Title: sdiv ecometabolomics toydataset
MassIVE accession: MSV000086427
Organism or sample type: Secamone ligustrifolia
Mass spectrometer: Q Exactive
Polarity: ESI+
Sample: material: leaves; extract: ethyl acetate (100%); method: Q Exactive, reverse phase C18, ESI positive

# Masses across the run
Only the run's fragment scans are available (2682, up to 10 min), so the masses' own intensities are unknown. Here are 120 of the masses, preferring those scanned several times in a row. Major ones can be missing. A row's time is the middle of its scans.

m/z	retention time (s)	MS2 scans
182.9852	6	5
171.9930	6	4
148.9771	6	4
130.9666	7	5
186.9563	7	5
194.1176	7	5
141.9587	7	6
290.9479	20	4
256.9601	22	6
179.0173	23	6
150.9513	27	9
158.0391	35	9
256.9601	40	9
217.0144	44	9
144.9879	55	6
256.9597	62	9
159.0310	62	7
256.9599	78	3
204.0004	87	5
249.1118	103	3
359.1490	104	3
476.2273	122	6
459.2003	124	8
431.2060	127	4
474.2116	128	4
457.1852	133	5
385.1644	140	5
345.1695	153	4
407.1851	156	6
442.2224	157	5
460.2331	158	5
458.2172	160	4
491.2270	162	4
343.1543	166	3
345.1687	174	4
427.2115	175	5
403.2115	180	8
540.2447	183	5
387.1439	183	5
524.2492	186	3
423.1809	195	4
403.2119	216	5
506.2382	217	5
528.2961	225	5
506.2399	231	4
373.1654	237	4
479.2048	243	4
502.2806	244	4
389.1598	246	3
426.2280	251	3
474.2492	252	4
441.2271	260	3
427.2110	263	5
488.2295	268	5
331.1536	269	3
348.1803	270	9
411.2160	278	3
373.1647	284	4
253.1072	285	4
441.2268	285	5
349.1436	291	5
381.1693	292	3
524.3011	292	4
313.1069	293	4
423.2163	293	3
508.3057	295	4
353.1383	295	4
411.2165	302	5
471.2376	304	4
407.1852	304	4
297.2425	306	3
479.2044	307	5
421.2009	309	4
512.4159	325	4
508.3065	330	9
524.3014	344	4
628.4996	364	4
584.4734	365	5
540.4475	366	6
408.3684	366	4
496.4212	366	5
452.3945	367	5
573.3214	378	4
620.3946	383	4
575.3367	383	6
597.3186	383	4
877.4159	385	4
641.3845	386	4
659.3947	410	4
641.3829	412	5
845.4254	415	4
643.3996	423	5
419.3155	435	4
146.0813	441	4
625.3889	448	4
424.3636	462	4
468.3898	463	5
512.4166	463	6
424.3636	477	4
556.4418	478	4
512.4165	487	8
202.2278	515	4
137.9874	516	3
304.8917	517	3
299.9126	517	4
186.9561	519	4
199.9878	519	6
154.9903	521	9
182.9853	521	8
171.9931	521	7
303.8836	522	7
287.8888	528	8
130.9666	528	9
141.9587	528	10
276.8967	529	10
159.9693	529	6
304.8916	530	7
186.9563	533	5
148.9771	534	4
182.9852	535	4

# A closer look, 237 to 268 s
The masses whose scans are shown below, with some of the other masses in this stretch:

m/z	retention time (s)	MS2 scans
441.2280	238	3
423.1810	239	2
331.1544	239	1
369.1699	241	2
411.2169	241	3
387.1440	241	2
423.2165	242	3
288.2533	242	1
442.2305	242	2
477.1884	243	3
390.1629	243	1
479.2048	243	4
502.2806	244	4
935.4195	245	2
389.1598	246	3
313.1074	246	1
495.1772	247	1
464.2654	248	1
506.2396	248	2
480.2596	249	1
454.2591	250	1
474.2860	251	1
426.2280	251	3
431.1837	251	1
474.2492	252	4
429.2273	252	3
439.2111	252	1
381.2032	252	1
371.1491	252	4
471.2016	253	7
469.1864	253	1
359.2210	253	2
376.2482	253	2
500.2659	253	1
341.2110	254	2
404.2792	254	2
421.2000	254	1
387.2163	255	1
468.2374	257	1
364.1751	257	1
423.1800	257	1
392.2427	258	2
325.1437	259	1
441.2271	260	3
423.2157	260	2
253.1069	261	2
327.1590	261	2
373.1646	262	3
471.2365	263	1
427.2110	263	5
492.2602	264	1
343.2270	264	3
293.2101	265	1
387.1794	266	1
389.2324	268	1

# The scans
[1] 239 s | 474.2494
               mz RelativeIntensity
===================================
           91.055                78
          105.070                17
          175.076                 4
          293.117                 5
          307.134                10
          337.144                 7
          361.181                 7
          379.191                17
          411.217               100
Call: Tentative composition C26H36NO7+. Another ion of the same compound would help confirm this.
Fragment ions:
  91.055 C7H7+
  105.070 C8H9+
  175.076 C11H11O2+
  361.181 C24H25O3+
  379.191 C24H27O4+
  411.217 C25H31O5+

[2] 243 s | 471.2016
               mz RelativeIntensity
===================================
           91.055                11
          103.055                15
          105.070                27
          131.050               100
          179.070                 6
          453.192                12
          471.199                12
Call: Ion formula C26H31O8+; adduct and structure open.
Fragment ions:
  91.055 C7H7+
  103.055 C8H7+
  105.070 C8H9+
  131.050 C9H7O+
  179.070 C10H11O3+
  453.192 C26H29O7+
  471.199 C26H31O8+ precursor

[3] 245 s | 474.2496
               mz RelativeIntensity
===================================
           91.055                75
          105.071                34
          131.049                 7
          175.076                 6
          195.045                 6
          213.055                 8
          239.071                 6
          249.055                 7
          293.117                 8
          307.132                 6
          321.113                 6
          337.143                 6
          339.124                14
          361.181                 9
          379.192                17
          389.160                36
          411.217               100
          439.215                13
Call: Tentative composition C26H36NO7+. Another ion of the same compound would help confirm this.
Fragment ions:
  91.055 C7H7+
  105.071 C8H9+
  131.049 C9H7O+
  175.076 C11H11O2+
  195.045 C13H7O2+
  213.055 C13H9O3+
  239.071 C15H11O3+
  249.055 C16H9O3+
  361.181 C24H25O3+
  379.192 C24H27O4+
  389.160 C21H25O7+
  411.217 C25H31O5+
  439.215 C26H31O6+

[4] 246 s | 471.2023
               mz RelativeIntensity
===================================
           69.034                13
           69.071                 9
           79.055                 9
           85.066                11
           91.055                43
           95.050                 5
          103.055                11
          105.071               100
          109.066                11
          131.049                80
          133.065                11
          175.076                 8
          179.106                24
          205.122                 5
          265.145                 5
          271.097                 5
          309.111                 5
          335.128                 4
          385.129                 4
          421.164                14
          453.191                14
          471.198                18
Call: Ion formula C26H31O8+; adduct and structure open.
Fragment ions:
  69.034 C4H5O+
  69.071 C5H9+
  79.055 C6H7+
  85.066 C5H9O+
  91.055 C7H7+
  95.050 C6H7O+
  103.055 C8H7+
  105.071 C8H9+
  109.066 C7H9O+
  131.049 C9H7O+
  133.065 C9H9O+
  175.076 C11H11O2+
  205.122 C13H17O2+
  265.145 C15H21O4+
  271.097 C16H15O4+
  335.128 C21H19O4+
  385.129 C21H21O7+
  453.191 C26H29O7+
  471.198 C26H31O8+ precursor

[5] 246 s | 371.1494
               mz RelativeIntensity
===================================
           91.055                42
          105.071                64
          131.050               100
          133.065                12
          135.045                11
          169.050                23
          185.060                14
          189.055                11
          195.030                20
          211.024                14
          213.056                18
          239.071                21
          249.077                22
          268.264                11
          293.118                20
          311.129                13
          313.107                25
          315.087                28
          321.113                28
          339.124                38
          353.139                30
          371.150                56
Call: Tentative composition C21H23O6+.
Fragment ions:
  91.055 C7H7+
  105.071 C8H9+
  131.050 C9H7O+
  133.065 C9H9O+
  135.045 C8H7O2+
  169.050 C8H9O4+
  185.060 C12H9O2+
  189.055 C11H9O3+
  195.030 C9H7O5+
  211.024 C9H7O6+
  213.056 C13H9O3+
  239.071 C15H11O3+
  249.077 C13H13O5+
  293.118 C19H17O3+
  311.129 C19H19O4+
  313.107 C18H17O5+
  315.087 C17H15O6+
  321.113 C20H17O4+
  339.124 C20H19O5+
  353.139 C21H21O5+
  371.150 C21H23O6+ precursor

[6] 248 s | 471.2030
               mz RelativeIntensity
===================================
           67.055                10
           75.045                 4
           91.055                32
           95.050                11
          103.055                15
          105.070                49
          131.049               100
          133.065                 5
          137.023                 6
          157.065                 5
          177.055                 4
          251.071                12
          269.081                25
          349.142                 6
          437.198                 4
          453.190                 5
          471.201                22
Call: Ion C26H31O8+, likely [M+H]+ of C26H30O8; structure open.
Fragment ions:
  67.055 C5H7+
  75.045 C3H7O2+
  91.055 C7H7+
  95.050 C6H7O+
  103.055 C8H7+
  105.070 C8H9+
  131.049 C9H7O+
  133.065 C9H9O+
  137.023 C7H5O3+
  157.065 C11H9O+
  177.055 C10H9O3+
  251.071 C16H11O3+
  471.201 C26H31O8+ precursor

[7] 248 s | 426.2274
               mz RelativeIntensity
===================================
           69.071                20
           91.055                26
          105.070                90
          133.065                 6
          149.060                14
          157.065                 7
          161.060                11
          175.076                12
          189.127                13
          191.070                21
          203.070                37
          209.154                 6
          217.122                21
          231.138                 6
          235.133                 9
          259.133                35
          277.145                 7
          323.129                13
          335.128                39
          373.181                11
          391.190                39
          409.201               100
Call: Ion C25H32NO5+, likely [M+NH4]+ of C25H28O5; structure open.
Fragment ions:
  69.071 C5H9+
  91.055 C7H7+
  105.070 C8H9+
  133.065 C9H9O+
  149.060 C9H9O2+
  157.065 C11H9O+
  161.060 C10H9O2+
  175.076 C11H11O2+
  189.127 C13H17O+
  191.070 C11H11O3+
  203.070 C12H11O3+
  209.154 C13H21O2+
  217.122 C14H17O2+
  235.133 C14H19O3+
  259.133 C16H19O3+
  277.145 C16H21O4+
  323.129 C20H19O4+
  373.181 C25H25O3+

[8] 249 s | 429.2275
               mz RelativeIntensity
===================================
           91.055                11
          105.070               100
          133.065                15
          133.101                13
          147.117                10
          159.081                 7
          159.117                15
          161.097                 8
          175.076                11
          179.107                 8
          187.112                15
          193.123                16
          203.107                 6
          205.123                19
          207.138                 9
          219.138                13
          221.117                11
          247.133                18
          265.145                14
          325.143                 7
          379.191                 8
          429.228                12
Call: Tentative composition C25H33O6+.
Fragment ions:
  91.055 C7H7+
  105.070 C8H9+
  133.065 C9H9O+
  133.101 C10H13+
  147.117 C11H15+
  159.081 C11H11O+
  159.117 C12H15+
  161.097 C11H13O+
  175.076 C11H11O2+
  179.107 C11H15O2+
  187.112 C13H15O+
  193.123 C12H17O2+
  203.107 C13H15O2+
  205.123 C13H17O2+
  207.138 C13H19O2+
  219.138 C14H19O2+
  221.117 C13H17O3+
  247.133 C15H19O3+
  265.145 C15H21O4+
  325.143 C20H21O4+
  379.191 C24H27O4+
  429.228 C25H33O6+ precursor

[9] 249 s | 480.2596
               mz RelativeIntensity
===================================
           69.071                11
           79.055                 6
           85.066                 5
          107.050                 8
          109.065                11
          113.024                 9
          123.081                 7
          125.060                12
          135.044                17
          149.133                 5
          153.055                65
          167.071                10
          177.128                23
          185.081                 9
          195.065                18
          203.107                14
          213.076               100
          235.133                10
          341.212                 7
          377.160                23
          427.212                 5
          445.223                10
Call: Tentative composition C25H38NO8+.
Fragment ions:
  69.071 C5H9+
  79.055 C6H7+
  85.066 C5H9O+
  107.050 C7H7O+
  109.065 C7H9O+
  113.024 C5H5O3+
  123.081 C8H11O+
  125.060 C7H9O2+
  135.044 C8H7O2+
  149.133 C11H17+
  153.055 C8H9O3+
  167.071 C9H11O3+
  177.128 C12H17O+
  185.081 C9H13O4+
  195.065 C10H11O4+
  203.107 C13H15O2+
  213.076 C10H13O5+
  235.133 C14H19O3+
  341.212 C22H29O3+
  377.160 C20H25O7+
  427.212 C25H31O6+
  445.223 C25H33O7+

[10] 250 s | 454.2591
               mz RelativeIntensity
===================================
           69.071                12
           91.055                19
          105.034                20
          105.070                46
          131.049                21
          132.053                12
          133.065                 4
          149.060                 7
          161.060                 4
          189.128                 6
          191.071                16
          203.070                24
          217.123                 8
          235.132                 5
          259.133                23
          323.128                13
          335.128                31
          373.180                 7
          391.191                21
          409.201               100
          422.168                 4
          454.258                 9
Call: Small ions: 105.070 C8H9+, 91.055 C7H7+. Commonly read as 91.055 (benzyl or tropylium), though other structures fit. No formula scored well. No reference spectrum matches.

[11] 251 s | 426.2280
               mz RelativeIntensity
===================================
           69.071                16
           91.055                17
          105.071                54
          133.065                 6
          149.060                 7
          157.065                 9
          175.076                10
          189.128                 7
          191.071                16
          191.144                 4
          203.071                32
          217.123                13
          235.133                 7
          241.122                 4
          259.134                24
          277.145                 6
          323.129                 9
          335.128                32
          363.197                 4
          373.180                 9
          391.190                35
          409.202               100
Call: Ion C25H32NO5+, likely [M+NH4]+ of C25H28O5; structure open.
Fragment ions:
  69.071 C5H9+
  91.055 C7H7+
  105.071 C8H9+
  133.065 C9H9O+
  149.060 C9H9O2+
  157.065 C11H9O+
  175.076 C11H11O2+
  189.128 C13H17O+
  191.071 C11H11O3+
  191.144 C13H19O+
  203.071 C12H11O3+
  217.123 C14H17O2+
  235.133 C14H19O3+
  241.122 C16H17O2+
  259.134 C16H19O3+
  277.145 C16H21O4+
  323.129 C20H19O4+
  363.197 C24H27O3+
  373.180 C25H25O3+
  391.190 C25H27O4+
  409.202 C25H29O5+

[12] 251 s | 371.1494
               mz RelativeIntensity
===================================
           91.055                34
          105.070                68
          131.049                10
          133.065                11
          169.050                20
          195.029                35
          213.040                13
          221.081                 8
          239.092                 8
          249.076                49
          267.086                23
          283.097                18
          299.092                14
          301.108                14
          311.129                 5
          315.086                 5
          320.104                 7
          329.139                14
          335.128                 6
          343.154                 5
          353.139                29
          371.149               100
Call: Ion formula C21H23O6+; adduct and structure open. Likely class: Linear 1,3-diarylpropanoids.
Fragment ions:
  91.055 C7H7+
  105.070 C8H9+
  131.049 C9H7O+
  133.065 C9H9O+
  169.050 C8H9O4+
  195.029 C9H7O5+
  213.040 C9H9O6+
  221.081 C12H13O4+
  239.092 C12H15O5+
  249.076 C13H13O5+
  283.097 C17H15O4+
  299.092 C17H15O5+
  301.108 C17H17O5+
  311.129 C19H19O4+
  320.104 C20H16O4+•
  329.139 C19H21O5+
  335.128 C21H19O4+
  343.154 C20H23O5+
  353.139 C21H21O5+
  371.149 C21H23O6+ precursor

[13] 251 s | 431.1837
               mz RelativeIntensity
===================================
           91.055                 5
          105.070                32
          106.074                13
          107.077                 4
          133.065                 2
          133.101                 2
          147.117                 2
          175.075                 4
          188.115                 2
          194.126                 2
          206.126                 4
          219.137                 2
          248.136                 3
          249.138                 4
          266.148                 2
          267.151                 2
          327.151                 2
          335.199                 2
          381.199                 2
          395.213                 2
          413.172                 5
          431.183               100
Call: Comes out with scan 7, and the two masses fit one molecule, C25H28O5, as [M+NH4]+ there and [M+Na]+ here. So this ion is probably C25H28NaO5+.
Fragment ions:
  91.055 C7H7+
  105.070 C8H9+
  133.065 C9H9O+
  133.101 C10H13+
  147.117 C11H15+
  175.075 C11H11O2+
  413.172 C25H26NaO4+
  431.183 C25H28NaO5+ precursor

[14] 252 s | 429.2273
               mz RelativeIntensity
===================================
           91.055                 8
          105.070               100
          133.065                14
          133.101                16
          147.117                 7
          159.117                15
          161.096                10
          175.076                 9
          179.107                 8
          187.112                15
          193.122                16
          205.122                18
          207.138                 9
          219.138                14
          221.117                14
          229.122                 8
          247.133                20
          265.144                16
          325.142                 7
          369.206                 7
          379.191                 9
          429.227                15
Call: Tentative composition C25H33O6+.
Fragment ions:
  91.055 C7H7+
  105.070 C8H9+
  133.065 C9H9O+
  133.101 C10H13+
  147.117 C11H15+
  159.117 C12H15+
  175.076 C11H11O2+
  179.107 C11H15O2+
  187.112 C13H15O+
  193.122 C12H17O2+
  207.138 C13H19O2+
  219.138 C14H19O2+
  229.122 C15H17O2+
  247.133 C15H19O3+
  265.144 C15H21O4+
  379.191 C24H27O4+
  429.227 C25H33O6+ precursor

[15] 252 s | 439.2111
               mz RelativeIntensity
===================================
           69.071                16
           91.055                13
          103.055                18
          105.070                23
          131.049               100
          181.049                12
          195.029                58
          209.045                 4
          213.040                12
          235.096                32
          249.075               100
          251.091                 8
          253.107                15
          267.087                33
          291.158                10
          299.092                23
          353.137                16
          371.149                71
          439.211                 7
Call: Ion C26H31O6+, likely [M+H]+ of C26H30O6; structure open.
Fragment ions:
  69.071 C5H9+
  91.055 C7H7+
  103.055 C8H7+
  105.070 C8H9+
  131.049 C9H7O+
  181.049 C9H9O4+
  195.029 C9H7O5+
  209.045 C10H9O5+
  213.040 C9H9O6+
  251.091 C13H15O5+
  267.087 C13H15O6+
  299.092 C17H15O5+
  439.211 C26H31O6+ precursor

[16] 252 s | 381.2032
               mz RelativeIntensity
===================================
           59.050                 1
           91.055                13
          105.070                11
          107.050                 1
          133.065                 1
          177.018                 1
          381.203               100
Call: Ion C22H30NaO4+, likely [M+Na]+ of C22H30O4; structure open. Another ion of the same compound would help confirm this.
Fragment ions:
  59.050 C3H7O+
  91.055 C7H7+
  105.070 C8H9+
  107.050 C7H7O+
  133.065 C9H9O+
  177.018 C9H5O4+
  381.203 C22H30NaO4+ precursor

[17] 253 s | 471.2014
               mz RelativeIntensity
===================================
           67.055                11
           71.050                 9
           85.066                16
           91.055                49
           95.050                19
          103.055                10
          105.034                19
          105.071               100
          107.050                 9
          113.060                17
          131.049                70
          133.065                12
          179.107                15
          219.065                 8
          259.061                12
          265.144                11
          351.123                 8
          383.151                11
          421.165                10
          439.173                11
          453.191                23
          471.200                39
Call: Ion formula C26H31O8+; adduct and structure open.
Fragment ions:
  67.055 C5H7+
  71.050 C4H7O+
  85.066 C5H9O+
  91.055 C7H7+
  95.050 C6H7O+
  103.055 C8H7+
  105.034 C7H5O+
  105.071 C8H9+
  107.050 C7H7O+
  113.060 C6H9O2+
  131.049 C9H7O+
  133.065 C9H9O+
  179.107 C11H15O2+
  219.065 C12H11O4+
  259.061 C14H11O5+
  265.144 C15H21O4+
  351.123 C21H19O5+
  383.151 C22H23O6+
  421.165 C25H25O6+
  453.191 C26H29O7+
  471.200 C26H31O8+ precursor

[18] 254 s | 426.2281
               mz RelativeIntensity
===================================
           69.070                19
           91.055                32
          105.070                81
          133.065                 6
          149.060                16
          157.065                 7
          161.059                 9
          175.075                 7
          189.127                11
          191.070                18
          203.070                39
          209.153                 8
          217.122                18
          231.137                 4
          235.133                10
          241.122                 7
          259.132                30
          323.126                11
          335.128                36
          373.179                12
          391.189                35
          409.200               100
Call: Tentative composition C25H32NO5+. Another ion of the same compound would help confirm this.

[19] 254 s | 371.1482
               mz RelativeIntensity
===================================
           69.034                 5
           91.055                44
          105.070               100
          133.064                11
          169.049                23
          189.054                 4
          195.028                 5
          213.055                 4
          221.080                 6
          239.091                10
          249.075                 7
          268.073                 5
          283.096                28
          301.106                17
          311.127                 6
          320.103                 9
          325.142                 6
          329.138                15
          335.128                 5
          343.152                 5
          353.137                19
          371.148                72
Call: Losses from the precursor: C2H2O to 329.138. Small ions: 105.070 C8H9+, 91.055 C7H7+. Commonly read as 91.055 (benzyl or tropylium), though other structures fit. No formula scored well. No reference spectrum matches.

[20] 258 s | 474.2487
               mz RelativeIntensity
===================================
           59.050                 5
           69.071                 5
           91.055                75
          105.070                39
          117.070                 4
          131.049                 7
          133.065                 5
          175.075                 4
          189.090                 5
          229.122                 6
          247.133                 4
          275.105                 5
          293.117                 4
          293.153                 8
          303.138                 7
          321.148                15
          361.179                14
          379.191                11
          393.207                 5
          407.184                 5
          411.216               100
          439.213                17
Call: Ion formula C26H36NO7+; adduct and structure open. Another ion of the same compound would help confirm this.
Fragment ions:
  59.050 C3H7O+
  69.071 C5H9+
  91.055 C7H7+
  105.070 C8H9+
  117.070 C9H9+
  131.049 C9H7O+
  133.065 C9H9O+
  247.133 C15H19O3+
  379.191 C24H27O4+
  393.207 C25H29O4+
  439.213 C26H31O6+

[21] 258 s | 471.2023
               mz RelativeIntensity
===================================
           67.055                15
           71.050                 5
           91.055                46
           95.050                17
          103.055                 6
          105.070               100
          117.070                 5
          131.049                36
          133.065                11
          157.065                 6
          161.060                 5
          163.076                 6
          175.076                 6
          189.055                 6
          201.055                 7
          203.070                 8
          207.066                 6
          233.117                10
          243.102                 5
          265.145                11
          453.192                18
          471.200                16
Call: Ion formula C26H31O8+; adduct and structure open.
Fragment ions:
  67.055 C5H7+
  71.050 C4H7O+
  91.055 C7H7+
  95.050 C6H7O+
  103.055 C8H7+
  105.070 C8H9+
  117.070 C9H9+
  131.049 C9H7O+
  133.065 C9H9O+
  157.065 C11H9O+
  161.060 C10H9O2+
  163.076 C10H11O2+
  175.076 C11H11O2+
  189.055 C11H9O3+
  201.055 C12H9O3+
  207.066 C11H11O4+
  243.102 C15H15O3+
  265.145 C15H21O4+
  453.192 C26H29O7+
  471.200 C26H31O8+ precursor

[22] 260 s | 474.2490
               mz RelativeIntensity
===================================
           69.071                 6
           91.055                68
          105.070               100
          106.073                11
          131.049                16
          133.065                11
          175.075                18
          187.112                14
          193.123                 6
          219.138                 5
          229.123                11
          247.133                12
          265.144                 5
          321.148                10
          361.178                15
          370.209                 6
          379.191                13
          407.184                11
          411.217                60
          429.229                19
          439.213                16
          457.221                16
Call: Tentative composition C26H36NO7+. Another ion of the same compound would help confirm this.
Fragment ions:
  69.071 C5H9+
  91.055 C7H7+
  105.070 C8H9+
  131.049 C9H7O+
  133.065 C9H9O+
  187.112 C13H15O+
  193.123 C12H17O2+
  219.138 C14H19O2+
  229.123 C15H17O2+
  265.144 C15H21O4+
  379.191 C24H27O4+
  411.217 C25H31O5+
  429.229 C25H33O6+
  439.213 C26H31O6+

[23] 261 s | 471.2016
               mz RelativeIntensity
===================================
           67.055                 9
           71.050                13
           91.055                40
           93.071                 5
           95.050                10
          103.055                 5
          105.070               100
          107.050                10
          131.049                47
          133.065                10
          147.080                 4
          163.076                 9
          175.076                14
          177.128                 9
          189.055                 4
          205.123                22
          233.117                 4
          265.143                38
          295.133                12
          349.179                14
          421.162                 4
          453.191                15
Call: Ion formula C26H31O8+; adduct and structure open.
Fragment ions:
  67.055 C5H7+
  71.050 C4H7O+
  91.055 C7H7+
  93.071 C7H9+
  95.050 C6H7O+
  103.055 C8H7+
  105.070 C8H9+
  107.050 C7H7O+
  131.049 C9H7O+
  133.065 C9H9O+
  147.080 C10H11O+
  163.076 C10H11O2+
  175.076 C11H11O2+
  177.128 C12H17O+
  189.055 C11H9O3+
  205.123 C13H17O2+
  233.117 C14H17O3+
  295.133 C19H19O3+
  453.191 C26H29O7+

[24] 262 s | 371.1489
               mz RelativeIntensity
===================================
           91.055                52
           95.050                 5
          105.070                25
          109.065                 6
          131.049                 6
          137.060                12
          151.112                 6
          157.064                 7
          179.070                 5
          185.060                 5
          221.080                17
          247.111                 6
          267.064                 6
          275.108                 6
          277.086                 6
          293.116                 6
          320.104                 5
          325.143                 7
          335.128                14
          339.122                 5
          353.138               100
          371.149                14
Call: Ion C21H23O6+, likely [M+H]+ of C21H22O6; structure open.
Fragment ions:
  91.055 C7H7+
  95.050 C6H7O+
  105.070 C8H9+
  109.065 C7H9O+
  131.049 C9H7O+
  137.060 C8H9O2+
  151.112 C10H15O+
  157.064 C11H9O+
  179.070 C10H11O3+
  185.060 C12H9O2+
  275.108 C19H15O2+
  277.086 C18H13O3+
  335.128 C21H19O4+
  353.138 C21H21O5+
  371.149 C21H23O6+ precursor

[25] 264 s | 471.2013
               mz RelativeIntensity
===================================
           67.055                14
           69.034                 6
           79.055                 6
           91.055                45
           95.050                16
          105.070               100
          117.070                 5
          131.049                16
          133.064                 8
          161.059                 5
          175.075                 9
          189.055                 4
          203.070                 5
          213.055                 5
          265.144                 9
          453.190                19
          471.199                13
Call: Ion formula C26H31O8+; adduct and structure open.
Fragment ions:
  67.055 C5H7+
  69.034 C4H5O+
  79.055 C6H7+
  91.055 C7H7+
  95.050 C6H7O+
  105.070 C8H9+
  117.070 C9H9+
  131.049 C9H7O+
  133.064 C9H9O+
  175.075 C11H11O2+
  189.055 C11H9O3+
  213.055 C13H9O3+
  265.144 C15H21O4+
  471.199 C26H31O8+ precursor

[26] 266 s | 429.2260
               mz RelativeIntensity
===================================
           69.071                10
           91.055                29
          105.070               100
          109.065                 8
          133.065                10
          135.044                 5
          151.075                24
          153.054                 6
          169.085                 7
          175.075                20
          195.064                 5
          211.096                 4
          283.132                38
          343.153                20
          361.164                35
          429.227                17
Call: Losses from the precursor: C5H8 to 361.164. Small ions: 105.070 C8H9+, 91.055 C7H7+, 69.071 C5H9+. Commonly read as 91.055 (benzyl or tropylium), though other structures fit. No formula scored well. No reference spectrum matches.

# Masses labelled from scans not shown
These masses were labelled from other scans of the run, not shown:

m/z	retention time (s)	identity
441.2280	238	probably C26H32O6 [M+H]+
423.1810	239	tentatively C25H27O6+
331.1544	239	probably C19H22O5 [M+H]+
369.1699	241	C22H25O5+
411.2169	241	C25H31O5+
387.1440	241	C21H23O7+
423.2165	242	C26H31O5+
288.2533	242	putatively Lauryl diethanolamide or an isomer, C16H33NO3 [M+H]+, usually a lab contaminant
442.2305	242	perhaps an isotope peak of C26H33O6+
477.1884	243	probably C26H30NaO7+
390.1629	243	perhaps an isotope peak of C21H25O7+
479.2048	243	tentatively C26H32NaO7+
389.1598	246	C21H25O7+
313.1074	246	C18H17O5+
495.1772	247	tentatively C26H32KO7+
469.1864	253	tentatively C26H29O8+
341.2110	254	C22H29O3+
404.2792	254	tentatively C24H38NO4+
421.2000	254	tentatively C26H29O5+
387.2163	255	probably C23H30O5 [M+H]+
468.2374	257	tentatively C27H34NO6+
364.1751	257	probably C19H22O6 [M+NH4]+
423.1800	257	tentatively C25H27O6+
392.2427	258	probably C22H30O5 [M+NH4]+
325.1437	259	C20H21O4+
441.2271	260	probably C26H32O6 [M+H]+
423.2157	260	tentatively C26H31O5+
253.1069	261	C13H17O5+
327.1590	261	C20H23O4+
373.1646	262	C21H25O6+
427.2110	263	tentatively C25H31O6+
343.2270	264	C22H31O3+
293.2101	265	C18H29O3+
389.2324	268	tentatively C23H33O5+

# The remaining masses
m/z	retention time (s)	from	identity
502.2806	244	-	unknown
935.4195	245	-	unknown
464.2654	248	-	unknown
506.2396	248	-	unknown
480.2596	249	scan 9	tentatively C25H38NO8+
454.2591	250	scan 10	unknown
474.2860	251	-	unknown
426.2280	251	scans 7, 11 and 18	probably C25H28O5 [M+NH4]+
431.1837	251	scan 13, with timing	probably [M+Na]+ of the molecule that gives 426.2280 (C25H28O5)
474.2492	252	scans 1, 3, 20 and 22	tentatively C26H36NO7+
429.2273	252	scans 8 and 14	tentatively C25H33O6+
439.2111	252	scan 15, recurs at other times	probably C26H30O6 [M+H]+ (perhaps background, or a peak's tail)
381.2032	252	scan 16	probably C22H30O4 [M+Na]+
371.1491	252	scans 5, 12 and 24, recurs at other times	probably C21H22O6 [M+H]+ (perhaps background, or a peak's tail)
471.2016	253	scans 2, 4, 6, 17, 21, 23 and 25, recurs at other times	probably C26H30O8 [M+H]+ (perhaps background, or a peak's tail)
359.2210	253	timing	probably [M+H]+ of the molecule that gives 381.2032 (C22H30O4)
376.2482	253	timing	probably [M+NH4]+ of the molecule that gives 381.2032 (C22H30O4)
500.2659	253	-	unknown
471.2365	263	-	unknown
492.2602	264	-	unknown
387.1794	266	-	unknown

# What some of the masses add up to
- At 251 s, 2 masses probably come from one molecule, C25H28O5: 426.2280 [M+NH4]+ and 431.1837 [M+Na]+.
- At 252 s, 3 masses probably come from one molecule, C22H30O4: 381.2032 [M+Na]+, 359.2210 [M+H]+ and 376.2482 [M+NH4]+.